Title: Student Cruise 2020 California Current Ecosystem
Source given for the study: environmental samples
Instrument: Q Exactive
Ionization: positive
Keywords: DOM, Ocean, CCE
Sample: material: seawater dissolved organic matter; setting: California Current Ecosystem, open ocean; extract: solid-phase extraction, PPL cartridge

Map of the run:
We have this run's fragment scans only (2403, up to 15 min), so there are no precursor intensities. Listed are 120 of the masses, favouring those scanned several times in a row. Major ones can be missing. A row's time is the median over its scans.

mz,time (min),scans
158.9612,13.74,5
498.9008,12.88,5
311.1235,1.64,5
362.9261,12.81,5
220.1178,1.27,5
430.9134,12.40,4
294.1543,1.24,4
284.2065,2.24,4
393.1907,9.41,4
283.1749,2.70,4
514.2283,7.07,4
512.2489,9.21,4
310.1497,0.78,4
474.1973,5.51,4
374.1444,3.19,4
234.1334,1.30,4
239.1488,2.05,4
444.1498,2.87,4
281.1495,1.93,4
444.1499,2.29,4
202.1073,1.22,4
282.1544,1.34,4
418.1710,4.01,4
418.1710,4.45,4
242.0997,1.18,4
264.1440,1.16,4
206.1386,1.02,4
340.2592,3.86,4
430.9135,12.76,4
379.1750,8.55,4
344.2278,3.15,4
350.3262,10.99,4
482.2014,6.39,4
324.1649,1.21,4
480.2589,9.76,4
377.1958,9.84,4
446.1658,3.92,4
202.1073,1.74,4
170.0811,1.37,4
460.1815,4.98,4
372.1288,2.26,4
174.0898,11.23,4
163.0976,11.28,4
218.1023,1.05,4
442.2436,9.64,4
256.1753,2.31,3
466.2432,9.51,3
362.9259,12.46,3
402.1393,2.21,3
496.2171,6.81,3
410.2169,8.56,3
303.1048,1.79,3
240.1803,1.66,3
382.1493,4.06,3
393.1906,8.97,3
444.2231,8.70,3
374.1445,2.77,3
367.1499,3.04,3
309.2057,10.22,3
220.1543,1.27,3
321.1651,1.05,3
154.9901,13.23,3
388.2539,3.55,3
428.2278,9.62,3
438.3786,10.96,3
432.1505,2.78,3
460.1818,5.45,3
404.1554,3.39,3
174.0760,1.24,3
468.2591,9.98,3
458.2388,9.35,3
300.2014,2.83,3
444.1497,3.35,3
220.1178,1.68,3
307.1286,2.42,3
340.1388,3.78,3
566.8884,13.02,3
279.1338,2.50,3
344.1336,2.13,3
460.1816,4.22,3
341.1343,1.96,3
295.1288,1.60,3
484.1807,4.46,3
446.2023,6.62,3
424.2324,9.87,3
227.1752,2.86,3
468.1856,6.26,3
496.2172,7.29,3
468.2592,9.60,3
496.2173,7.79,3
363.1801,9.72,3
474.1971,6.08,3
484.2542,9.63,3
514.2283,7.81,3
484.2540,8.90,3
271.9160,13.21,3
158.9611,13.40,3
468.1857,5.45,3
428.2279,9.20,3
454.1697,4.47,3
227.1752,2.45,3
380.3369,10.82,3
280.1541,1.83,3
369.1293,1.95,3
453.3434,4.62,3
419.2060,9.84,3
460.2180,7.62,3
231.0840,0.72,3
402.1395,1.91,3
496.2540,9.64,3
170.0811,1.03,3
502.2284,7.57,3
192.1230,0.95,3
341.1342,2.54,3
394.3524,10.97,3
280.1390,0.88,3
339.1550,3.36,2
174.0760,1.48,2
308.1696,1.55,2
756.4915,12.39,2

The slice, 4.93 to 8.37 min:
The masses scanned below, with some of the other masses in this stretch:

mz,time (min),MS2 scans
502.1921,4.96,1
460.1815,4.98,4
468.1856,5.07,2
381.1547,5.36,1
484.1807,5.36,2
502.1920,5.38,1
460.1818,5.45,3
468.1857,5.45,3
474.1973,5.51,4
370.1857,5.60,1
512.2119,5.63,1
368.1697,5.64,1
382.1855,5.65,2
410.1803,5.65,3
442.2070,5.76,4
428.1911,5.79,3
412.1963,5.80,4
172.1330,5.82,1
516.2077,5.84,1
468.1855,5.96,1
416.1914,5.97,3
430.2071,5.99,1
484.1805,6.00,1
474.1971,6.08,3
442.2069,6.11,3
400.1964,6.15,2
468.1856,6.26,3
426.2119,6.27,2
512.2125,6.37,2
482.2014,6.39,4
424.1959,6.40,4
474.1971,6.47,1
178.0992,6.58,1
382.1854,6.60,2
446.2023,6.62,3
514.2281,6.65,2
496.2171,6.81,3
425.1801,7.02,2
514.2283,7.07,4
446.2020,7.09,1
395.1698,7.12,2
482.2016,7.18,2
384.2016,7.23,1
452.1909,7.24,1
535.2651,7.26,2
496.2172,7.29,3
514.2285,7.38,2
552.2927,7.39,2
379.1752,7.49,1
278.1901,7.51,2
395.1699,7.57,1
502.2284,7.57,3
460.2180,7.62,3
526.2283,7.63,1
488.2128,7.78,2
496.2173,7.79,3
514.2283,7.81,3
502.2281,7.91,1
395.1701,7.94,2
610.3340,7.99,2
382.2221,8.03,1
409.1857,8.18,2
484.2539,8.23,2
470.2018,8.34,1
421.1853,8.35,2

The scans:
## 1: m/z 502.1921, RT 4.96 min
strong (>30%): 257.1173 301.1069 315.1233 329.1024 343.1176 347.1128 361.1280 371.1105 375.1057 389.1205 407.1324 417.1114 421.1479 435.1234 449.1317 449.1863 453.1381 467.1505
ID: Ion C22H32NO12+, likely [M+NH4]+ of C22H28O12; structure open.

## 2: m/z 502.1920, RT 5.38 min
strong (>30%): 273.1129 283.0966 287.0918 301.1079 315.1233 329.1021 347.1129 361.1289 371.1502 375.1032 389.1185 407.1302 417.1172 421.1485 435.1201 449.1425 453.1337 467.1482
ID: Ion formula probably C22H32NO12+.

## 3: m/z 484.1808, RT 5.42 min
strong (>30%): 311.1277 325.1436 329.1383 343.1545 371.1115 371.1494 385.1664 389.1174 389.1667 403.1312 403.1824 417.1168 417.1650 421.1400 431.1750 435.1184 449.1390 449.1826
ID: Ion formula probably C22H30NO11+.

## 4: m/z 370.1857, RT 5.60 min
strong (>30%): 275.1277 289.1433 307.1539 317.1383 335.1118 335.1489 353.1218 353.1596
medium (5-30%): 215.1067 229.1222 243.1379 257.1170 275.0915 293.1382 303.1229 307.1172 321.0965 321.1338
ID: Ion C18H28NO7+, likely [M+NH4]+ of C18H24O7; structure open.
Fragment ions: 229.1222: C15H17O2+ | 243.1379: C16H19O2+ | 257.1170: C16H17O3+ | 275.0915: C15H15O5+ | 275.1277: C16H19O4+ | 289.1433: C17H21O4+ | 293.1382: C16H21O5+ (loss of C2H7NO2) | 303.1229: C17H19O5+ | 307.1172: C16H19O6+ | 307.1539: C17H23O5+ (loss of CH5NO2) | 317.1383: C18H21O5+ (loss of 2 H2O + NH3) | 321.1338: C17H21O6+ | 335.1489: C18H23O6+ (loss of H2O + NH3) | 353.1596: C18H25O7+ (loss of NH3)

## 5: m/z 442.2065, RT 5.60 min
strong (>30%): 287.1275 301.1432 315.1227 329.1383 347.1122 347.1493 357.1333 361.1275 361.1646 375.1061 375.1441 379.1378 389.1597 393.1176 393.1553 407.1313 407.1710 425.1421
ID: Ion C21H32NO9+, likely [M+NH4]+ of C21H28O9; structure open.
Fragment ions: 301.1432: C18H21O4+ | 315.1227: C18H19O5+ | 329.1383: C19H21O5+ | 347.1122: C18H19O7+ | 347.1493: C19H23O6+ | 357.1333: C20H21O6+ | 361.1275: C19H21O7+ | 361.1646: C20H25O6+ | 375.1441: C20H23O7+ | 379.1378: C19H23O8+ | 389.1597: C21H25O7+ (loss of 2 H2O + NH3) | 393.1553: C20H25O8+ | 407.1710: C21H27O8+ (loss of H2O + NH3)

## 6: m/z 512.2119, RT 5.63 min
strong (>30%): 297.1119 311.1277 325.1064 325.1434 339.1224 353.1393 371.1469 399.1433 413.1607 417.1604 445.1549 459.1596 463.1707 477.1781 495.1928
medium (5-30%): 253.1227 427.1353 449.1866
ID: No confident formula. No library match.

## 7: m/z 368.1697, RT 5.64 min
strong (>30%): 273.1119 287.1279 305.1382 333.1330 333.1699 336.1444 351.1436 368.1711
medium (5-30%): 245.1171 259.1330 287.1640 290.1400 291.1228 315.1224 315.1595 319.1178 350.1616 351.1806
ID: The ion is C18H26NO7+.
Fragment ions: 245.1171: C15H17O3+ (loss of C3H9NO4) | 259.1330: C16H19O3+ (loss of C2H7NO4) | 273.1119: C16H17O4+ | 287.1279: C17H19O4+ | 290.1400: C16H20NO4+ (loss of C2H6O3) | 291.1228: C16H19O5+ (loss of C2H7NO2) | 305.1382: C17H21O5+ (loss of CH5NO2) | 315.1224: C18H19O5+ (loss of 2 H2O + NH3) | 319.1178: C17H19O6+ | 333.1330: C18H21O6+ (loss of H2O + NH3) | 336.1444: C17H22NO6+ (loss of CH4O) | 350.1616: C18H24NO6+ (loss of H2O) | 351.1436: C18H23O7+ (loss of NH3) | 368.1711: precursor

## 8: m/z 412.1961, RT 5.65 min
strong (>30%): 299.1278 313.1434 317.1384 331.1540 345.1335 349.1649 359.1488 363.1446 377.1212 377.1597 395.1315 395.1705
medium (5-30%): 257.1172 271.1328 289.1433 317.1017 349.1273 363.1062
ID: Ion C20H30NO8+, likely [M+NH4]+ of C20H26O8; structure open.
Fragment ions: 271.1328: C17H19O3+ | 289.1433: C17H21O4+ (loss of C3H9NO4) | 299.1278: C18H19O4+ | 313.1434: C19H21O4+ | 317.1017: C17H17O6+ | 317.1384: C18H21O5+ | 331.1540: C19H23O5+ | 345.1335: C19H21O6+ | 349.1273: C18H21O7+ | 349.1649: C19H25O6+ (loss of CH5NO2) | 359.1488: C20H23O6+ (loss of 2 H2O + NH3) | 363.1446: C19H23O7+ | 377.1597: C20H25O7+ (loss of H2O + NH3) | 395.1705: C20H27O8+ (loss of NH3)

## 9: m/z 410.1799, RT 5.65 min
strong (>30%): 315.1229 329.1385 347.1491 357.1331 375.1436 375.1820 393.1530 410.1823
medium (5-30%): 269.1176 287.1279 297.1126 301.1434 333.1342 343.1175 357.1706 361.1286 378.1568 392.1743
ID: The ion is C20H28NO8+.
Fragment ions: 269.1176: C17H17O3+ | 287.1279: C17H19O4+ (loss of C3H9NO4) | 297.1126: C18H17O4+ | 301.1434: C18H21O4+ (loss of C2H7NO4) | 315.1229: C18H19O5+ | 329.1385: C19H21O5+ | 333.1342: C18H21O6+ (loss of C2H7NO2) | 343.1175: C19H19O6+ | 347.1491: C19H23O6+ (loss of CH5NO2) | 357.1331: C20H21O6+ (loss of 2 H2O + NH3) | 361.1286: C19H21O7+ | 375.1436: C20H23O7+ (loss of H2O + NH3) | 378.1568: C19H24NO7+ (loss of CH4O) | 410.1823: precursor

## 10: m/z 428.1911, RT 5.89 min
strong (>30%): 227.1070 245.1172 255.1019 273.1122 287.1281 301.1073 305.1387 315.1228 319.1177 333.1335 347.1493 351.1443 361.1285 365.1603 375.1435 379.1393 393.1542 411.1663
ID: Ion C20H30NO9+, likely [M+NH4]+ of C20H26O9; structure open.
Fragment ions: 227.1070: C15H15O2+ | 245.1172: C15H17O3+ (loss of C5H13NO6) | 287.1281: C17H19O4+ | 301.1073: C17H17O5+ | 305.1387: C17H21O5+ (loss of C3H9NO4) | 315.1228: C18H19O5+ | 319.1177: C17H19O6+ | 333.1335: C18H21O6+ | 347.1493: C19H23O6+ | 351.1443: C18H23O7+ (loss of C2H7NO2) | 361.1285: C19H21O7+ | 365.1603: C19H25O7+ (loss of CH5NO2) | 375.1435: C20H23O7+ (loss of 2 H2O + NH3) | 379.1393: C19H23O8+ | 393.1542: C20H25O8+ (loss of H2O + NH3) | 411.1663: C20H27O9+ (loss of NH3)

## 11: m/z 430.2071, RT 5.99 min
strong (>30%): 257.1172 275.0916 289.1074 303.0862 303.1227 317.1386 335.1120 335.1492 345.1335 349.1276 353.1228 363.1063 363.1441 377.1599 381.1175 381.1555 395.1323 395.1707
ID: Ion C20H32NO9+, likely [M+NH4]+ of C20H28O9; structure open.
Fragment ions: 303.1227: C17H19O5+ | 317.1386: C18H21O5+ | 335.1120: C17H19O7+ | 335.1492: C18H23O6+ | 345.1335: C19H21O6+ | 349.1276: C18H21O7+ | 353.1228: C17H21O8+ | 363.1441: C19H23O7+ | 377.1599: C20H25O7+ (loss of 2 H2O + NH3) | 381.1555: C19H25O8+ | 395.1707: C20H27O8+ (loss of H2O + NH3)

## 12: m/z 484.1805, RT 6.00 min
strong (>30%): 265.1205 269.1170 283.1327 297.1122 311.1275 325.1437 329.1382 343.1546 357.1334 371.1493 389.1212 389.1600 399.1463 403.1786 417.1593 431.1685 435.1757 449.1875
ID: Ion formula probably C20H31NNaO11+. Another ion of the same compound would help confirm this.
Fragment ions: 269.1170: C17H17O3+ | 283.1327: C18H19O3+ | 297.1122: C18H17O4+ | 311.1275: C19H19O4+ | 329.1382: C19H21O5+ | 435.1757: C18H29NO11+•

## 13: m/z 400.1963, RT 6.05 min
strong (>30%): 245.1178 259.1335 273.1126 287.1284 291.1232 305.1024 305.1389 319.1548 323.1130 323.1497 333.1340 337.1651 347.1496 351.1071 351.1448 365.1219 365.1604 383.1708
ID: Ion C19H30NO8+, likely [M+NH4]+ of C19H26O8; structure open.
Fragment ions: 259.1335: C16H19O3+ | 273.1126: C16H17O4+ | 287.1284: C17H19O4+ | 291.1232: C16H19O5+ | 305.1024: C16H17O6+ | 305.1389: C17H21O5+ | 319.1548: C18H23O5+ | 323.1130: C16H19O7+ | 323.1497: C17H23O6+ (loss of C2H7NO2) | 333.1340: C18H21O6+ | 337.1651: C18H25O6+ (loss of CH5NO2) | 347.1496: C19H23O6+ (loss of 2 H2O + NH3) | 351.1448: C18H23O7+ | 365.1604: C19H25O7+ (loss of H2O + NH3) | 383.1708: C19H27O8+ (loss of NH3)

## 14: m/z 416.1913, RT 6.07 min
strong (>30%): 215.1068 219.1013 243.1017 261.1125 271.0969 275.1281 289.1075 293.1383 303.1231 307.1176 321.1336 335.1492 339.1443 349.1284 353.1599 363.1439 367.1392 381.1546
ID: Ion C19H30NO9+, likely [M+NH4]+ of C19H26O9; structure open.
Fragment ions: 215.1068: C14H15O2+ | 219.1013: C13H15O3+ (loss of C6H15NO6) | 271.0969: C16H15O4+ | 275.1281: C16H19O4+ | 289.1075: C16H17O5+ | 293.1383: C16H21O5+ (loss of C3H9NO4) | 303.1231: C17H19O5+ | 307.1176: C16H19O6+ | 321.1336: C17H21O6+ | 335.1492: C18H23O6+ | 339.1443: C17H23O7+ (loss of C2H7NO2) | 349.1284: C18H21O7+ | 353.1599: C18H25O7+ (loss of CH5NO2) | 363.1439: C19H23O7+ (loss of 2 H2O + NH3) | 367.1392: C18H23O8+ | 381.1546: C19H25O8+ (loss of H2O + NH3)

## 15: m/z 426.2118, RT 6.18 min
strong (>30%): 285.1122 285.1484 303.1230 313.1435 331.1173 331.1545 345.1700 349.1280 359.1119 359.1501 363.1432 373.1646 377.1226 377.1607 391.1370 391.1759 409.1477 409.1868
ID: Ion C21H32NO8+, likely [M+NH4]+ of C21H28O8; structure open.
Fragment ions: 285.1484: C18H21O3+ | 313.1435: C19H21O4+ | 331.1173: C18H19O6+ | 331.1545: C19H23O5+ | 345.1700: C20H25O5+ | 349.1280: C18H21O7+ | 359.1501: C20H23O6+ | 363.1432: C19H23O7+ | 373.1646: C21H25O6+ (loss of 2 H2O + NH3) | 377.1607: C20H25O7+ | 391.1759: C21H27O7+ (loss of H2O + NH3) | 409.1868: C21H29O8+ (loss of NH3)

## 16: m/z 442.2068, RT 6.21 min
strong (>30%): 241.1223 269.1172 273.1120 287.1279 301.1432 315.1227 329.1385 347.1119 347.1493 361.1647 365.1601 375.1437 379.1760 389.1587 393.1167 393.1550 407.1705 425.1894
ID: Ion C21H32NO9+, likely [M+NH4]+ of C21H28O9; structure open.
Fragment ions: 241.1223: C16H17O2+ | 301.1432: C18H21O4+ | 315.1227: C18H19O5+ | 329.1385: C19H21O5+ | 347.1119: C18H19O7+ | 347.1493: C19H23O6+ | 361.1647: C20H25O6+ | 365.1601: C19H25O7+ (loss of C2H7NO2) | 375.1437: C20H23O7+ | 379.1760: C20H27O7+ (loss of CH5NO2) | 389.1587: C21H25O7+ (loss of 2 H2O + NH3) | 393.1550: C20H25O8+ | 407.1705: C21H27O8+ (loss of H2O + NH3)

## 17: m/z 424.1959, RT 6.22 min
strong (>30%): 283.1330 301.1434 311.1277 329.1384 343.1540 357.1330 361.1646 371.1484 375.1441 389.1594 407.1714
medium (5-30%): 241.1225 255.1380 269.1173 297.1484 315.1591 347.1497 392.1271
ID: Ion C21H30NO8+, likely [M+NH4]+ of C21H26O8; structure open.
Fragment ions: 241.1225: C16H17O2+ (loss of C5H13NO6) | 255.1380: C17H19O2+ (loss of C4H11NO6) | 283.1330: C18H19O3+ | 297.1484: C19H21O3+ | 301.1434: C18H21O4+ (loss of C3H9NO4) | 311.1277: C19H19O4+ | 315.1591: C19H23O4+ (loss of C2H7NO4) | 329.1384: C19H21O5+ | 343.1540: C20H23O5+ | 347.1497: C19H23O6+ (loss of C2H7NO2) | 357.1330: C20H21O6+ | 361.1646: C20H25O6+ (loss of CH5NO2) | 371.1484: C21H23O6+ (loss of 2 H2O + NH3) | 375.1441: C20H23O7+ | 389.1594: C21H25O7+ (loss of H2O + NH3) | 407.1714: C21H27O8+ (loss of NH3)

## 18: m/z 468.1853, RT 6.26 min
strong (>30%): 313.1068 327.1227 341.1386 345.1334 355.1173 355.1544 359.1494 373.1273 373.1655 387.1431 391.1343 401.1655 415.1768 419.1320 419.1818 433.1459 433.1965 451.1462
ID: Ion formula probably C22H30NO10+.
Fragment ions: 327.1227: C19H19O5+ | 341.1386: C20H21O5+ | 345.1334: C19H21O6+ (loss of C3H9NO4) | 355.1173: C20H19O6+ | 355.1544: C21H23O5+ | 359.1494: C20H23O6+ (loss of C2H7NO4) | 373.1273: C20H21O7+ | 373.1655: C21H25O6+ (loss of CH5NO4) | 387.1431: C21H23O7+

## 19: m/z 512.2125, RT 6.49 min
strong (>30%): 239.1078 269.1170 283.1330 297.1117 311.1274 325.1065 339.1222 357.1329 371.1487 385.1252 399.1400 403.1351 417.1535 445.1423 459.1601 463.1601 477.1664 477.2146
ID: Ion formula probably C24H34NO11+.
Fragment ions: 239.1078: C16H15O2+ | 269.1170: C17H17O3+ | 283.1330: C18H19O3+ | 371.1487: C21H23O6+ | 417.1535: C22H25O8+ | 463.1601: C23H27O10+

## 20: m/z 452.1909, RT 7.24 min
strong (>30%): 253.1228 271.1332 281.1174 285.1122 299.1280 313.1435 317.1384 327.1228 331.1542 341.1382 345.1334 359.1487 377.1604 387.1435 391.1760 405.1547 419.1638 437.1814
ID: Likely metal adduct ion.

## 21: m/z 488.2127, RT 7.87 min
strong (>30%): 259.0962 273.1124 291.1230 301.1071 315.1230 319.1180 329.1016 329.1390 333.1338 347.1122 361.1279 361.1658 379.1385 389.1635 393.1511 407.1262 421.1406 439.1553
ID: Ion formula probably C22H34NO11+.

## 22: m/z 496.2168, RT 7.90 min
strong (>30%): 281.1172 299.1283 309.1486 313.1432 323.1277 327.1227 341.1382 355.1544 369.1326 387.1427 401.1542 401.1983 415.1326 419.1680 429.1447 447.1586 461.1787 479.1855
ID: Ion C24H34NO10+, likely [M+NH4]+ of C24H30O10; structure open.

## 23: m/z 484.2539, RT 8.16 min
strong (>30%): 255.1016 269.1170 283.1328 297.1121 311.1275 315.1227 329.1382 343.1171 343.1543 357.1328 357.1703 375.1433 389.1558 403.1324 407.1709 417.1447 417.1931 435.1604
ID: Ion formula probably C24H38NO9+. This scan alone may not settle the call. Some main peaks are unassigned, so the spectrum may be mixed.

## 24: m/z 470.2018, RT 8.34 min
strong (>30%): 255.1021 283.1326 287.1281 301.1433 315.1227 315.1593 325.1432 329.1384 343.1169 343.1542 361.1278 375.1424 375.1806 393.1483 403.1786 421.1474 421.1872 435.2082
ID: Ion C22H32NO10+, likely [M+NH4]+ of C22H28O10; structure open.
Fragment ions: 255.1021: C16H15O3+ | 287.1281: C17H19O4+ (loss of C5H13NO6) | 301.1433: C18H21O4+ (loss of C4H11NO6) | 315.1593: C19H23O4+ (loss of C3H9NO6) | 325.1432: C20H21O4+ | 329.1384: C19H21O5+ | 343.1169: C19H19O6+ | 343.1542: C20H23O5+ | 361.1278: C19H21O7+ | 375.1806: C21H27O6+ (loss of CH5NO4)

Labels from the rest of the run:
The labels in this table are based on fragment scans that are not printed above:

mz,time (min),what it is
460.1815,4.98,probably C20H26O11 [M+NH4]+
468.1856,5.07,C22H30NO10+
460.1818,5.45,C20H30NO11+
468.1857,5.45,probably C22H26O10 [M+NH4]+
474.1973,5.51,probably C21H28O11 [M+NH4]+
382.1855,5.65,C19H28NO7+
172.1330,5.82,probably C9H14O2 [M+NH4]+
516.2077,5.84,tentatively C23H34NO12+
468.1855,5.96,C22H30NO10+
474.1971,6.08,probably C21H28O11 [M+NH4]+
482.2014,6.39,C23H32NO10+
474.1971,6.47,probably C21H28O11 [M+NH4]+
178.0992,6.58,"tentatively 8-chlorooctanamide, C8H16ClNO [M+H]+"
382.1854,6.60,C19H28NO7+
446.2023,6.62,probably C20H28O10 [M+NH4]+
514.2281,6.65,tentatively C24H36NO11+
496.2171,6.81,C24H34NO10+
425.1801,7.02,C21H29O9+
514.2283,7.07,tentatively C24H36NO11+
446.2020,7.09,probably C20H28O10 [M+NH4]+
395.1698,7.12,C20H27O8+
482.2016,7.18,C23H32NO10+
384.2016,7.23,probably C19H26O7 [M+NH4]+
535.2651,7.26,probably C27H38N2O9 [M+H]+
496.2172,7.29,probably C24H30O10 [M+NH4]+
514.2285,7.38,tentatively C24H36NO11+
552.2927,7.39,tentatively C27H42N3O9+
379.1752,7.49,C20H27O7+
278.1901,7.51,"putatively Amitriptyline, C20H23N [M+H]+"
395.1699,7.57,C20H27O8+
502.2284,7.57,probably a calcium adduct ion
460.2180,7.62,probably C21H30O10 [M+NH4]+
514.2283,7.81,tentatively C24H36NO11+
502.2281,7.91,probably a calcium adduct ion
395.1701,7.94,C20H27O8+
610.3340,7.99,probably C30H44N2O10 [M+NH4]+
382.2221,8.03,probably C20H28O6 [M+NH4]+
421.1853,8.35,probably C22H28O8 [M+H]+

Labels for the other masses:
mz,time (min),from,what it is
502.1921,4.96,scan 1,probably C22H28O12 [M+NH4]+
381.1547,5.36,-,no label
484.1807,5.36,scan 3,tentatively C22H30NO11+
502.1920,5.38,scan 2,tentatively C22H32NO12+
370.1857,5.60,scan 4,probably C18H24O7 [M+NH4]+
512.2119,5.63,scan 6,no label
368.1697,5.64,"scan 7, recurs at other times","C18H26NO7+ (perhaps background, or a peak's tail)"
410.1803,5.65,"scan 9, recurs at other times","C20H28NO8+ (perhaps background, or a peak's tail)"
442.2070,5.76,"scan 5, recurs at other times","probably C21H28O9 [M+NH4]+ (perhaps background, or a peak's tail)"
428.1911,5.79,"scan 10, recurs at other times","probably C20H26O9 [M+NH4]+ (perhaps background, or a peak's tail)"
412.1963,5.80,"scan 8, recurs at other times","probably C20H26O8 [M+NH4]+ (perhaps background, or a peak's tail)"
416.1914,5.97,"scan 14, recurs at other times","probably C19H26O9 [M+NH4]+ (perhaps background, or a peak's tail)"
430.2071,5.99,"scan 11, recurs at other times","probably C20H28O9 [M+NH4]+ (perhaps background, or a peak's tail)"
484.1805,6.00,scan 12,tentatively C20H31NNaO11+
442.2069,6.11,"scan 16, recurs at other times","probably C21H28O9 [M+NH4]+ (perhaps background, or a peak's tail)"
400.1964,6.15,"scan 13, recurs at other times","probably C19H26O8 [M+NH4]+ (perhaps background, or a peak's tail)"
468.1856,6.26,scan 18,tentatively C22H30NO10+
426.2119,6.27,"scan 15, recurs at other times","probably C21H28O8 [M+NH4]+ (perhaps background, or a peak's tail)"
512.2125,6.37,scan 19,tentatively C24H34NO11+
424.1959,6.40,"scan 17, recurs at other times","probably C21H26O8 [M+NH4]+ (perhaps background, or a peak's tail)"
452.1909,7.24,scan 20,probably a metal adduct ion
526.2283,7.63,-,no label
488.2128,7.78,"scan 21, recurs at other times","tentatively C22H34NO11+ (perhaps background, or a peak's tail)"
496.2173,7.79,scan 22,probably C24H30O10 [M+NH4]+
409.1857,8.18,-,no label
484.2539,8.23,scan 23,tentatively C24H38NO9+ (the spectrum may be mixed)
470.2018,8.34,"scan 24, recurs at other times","probably C22H28O10 [M+NH4]+ (perhaps background, or a peak's tail)"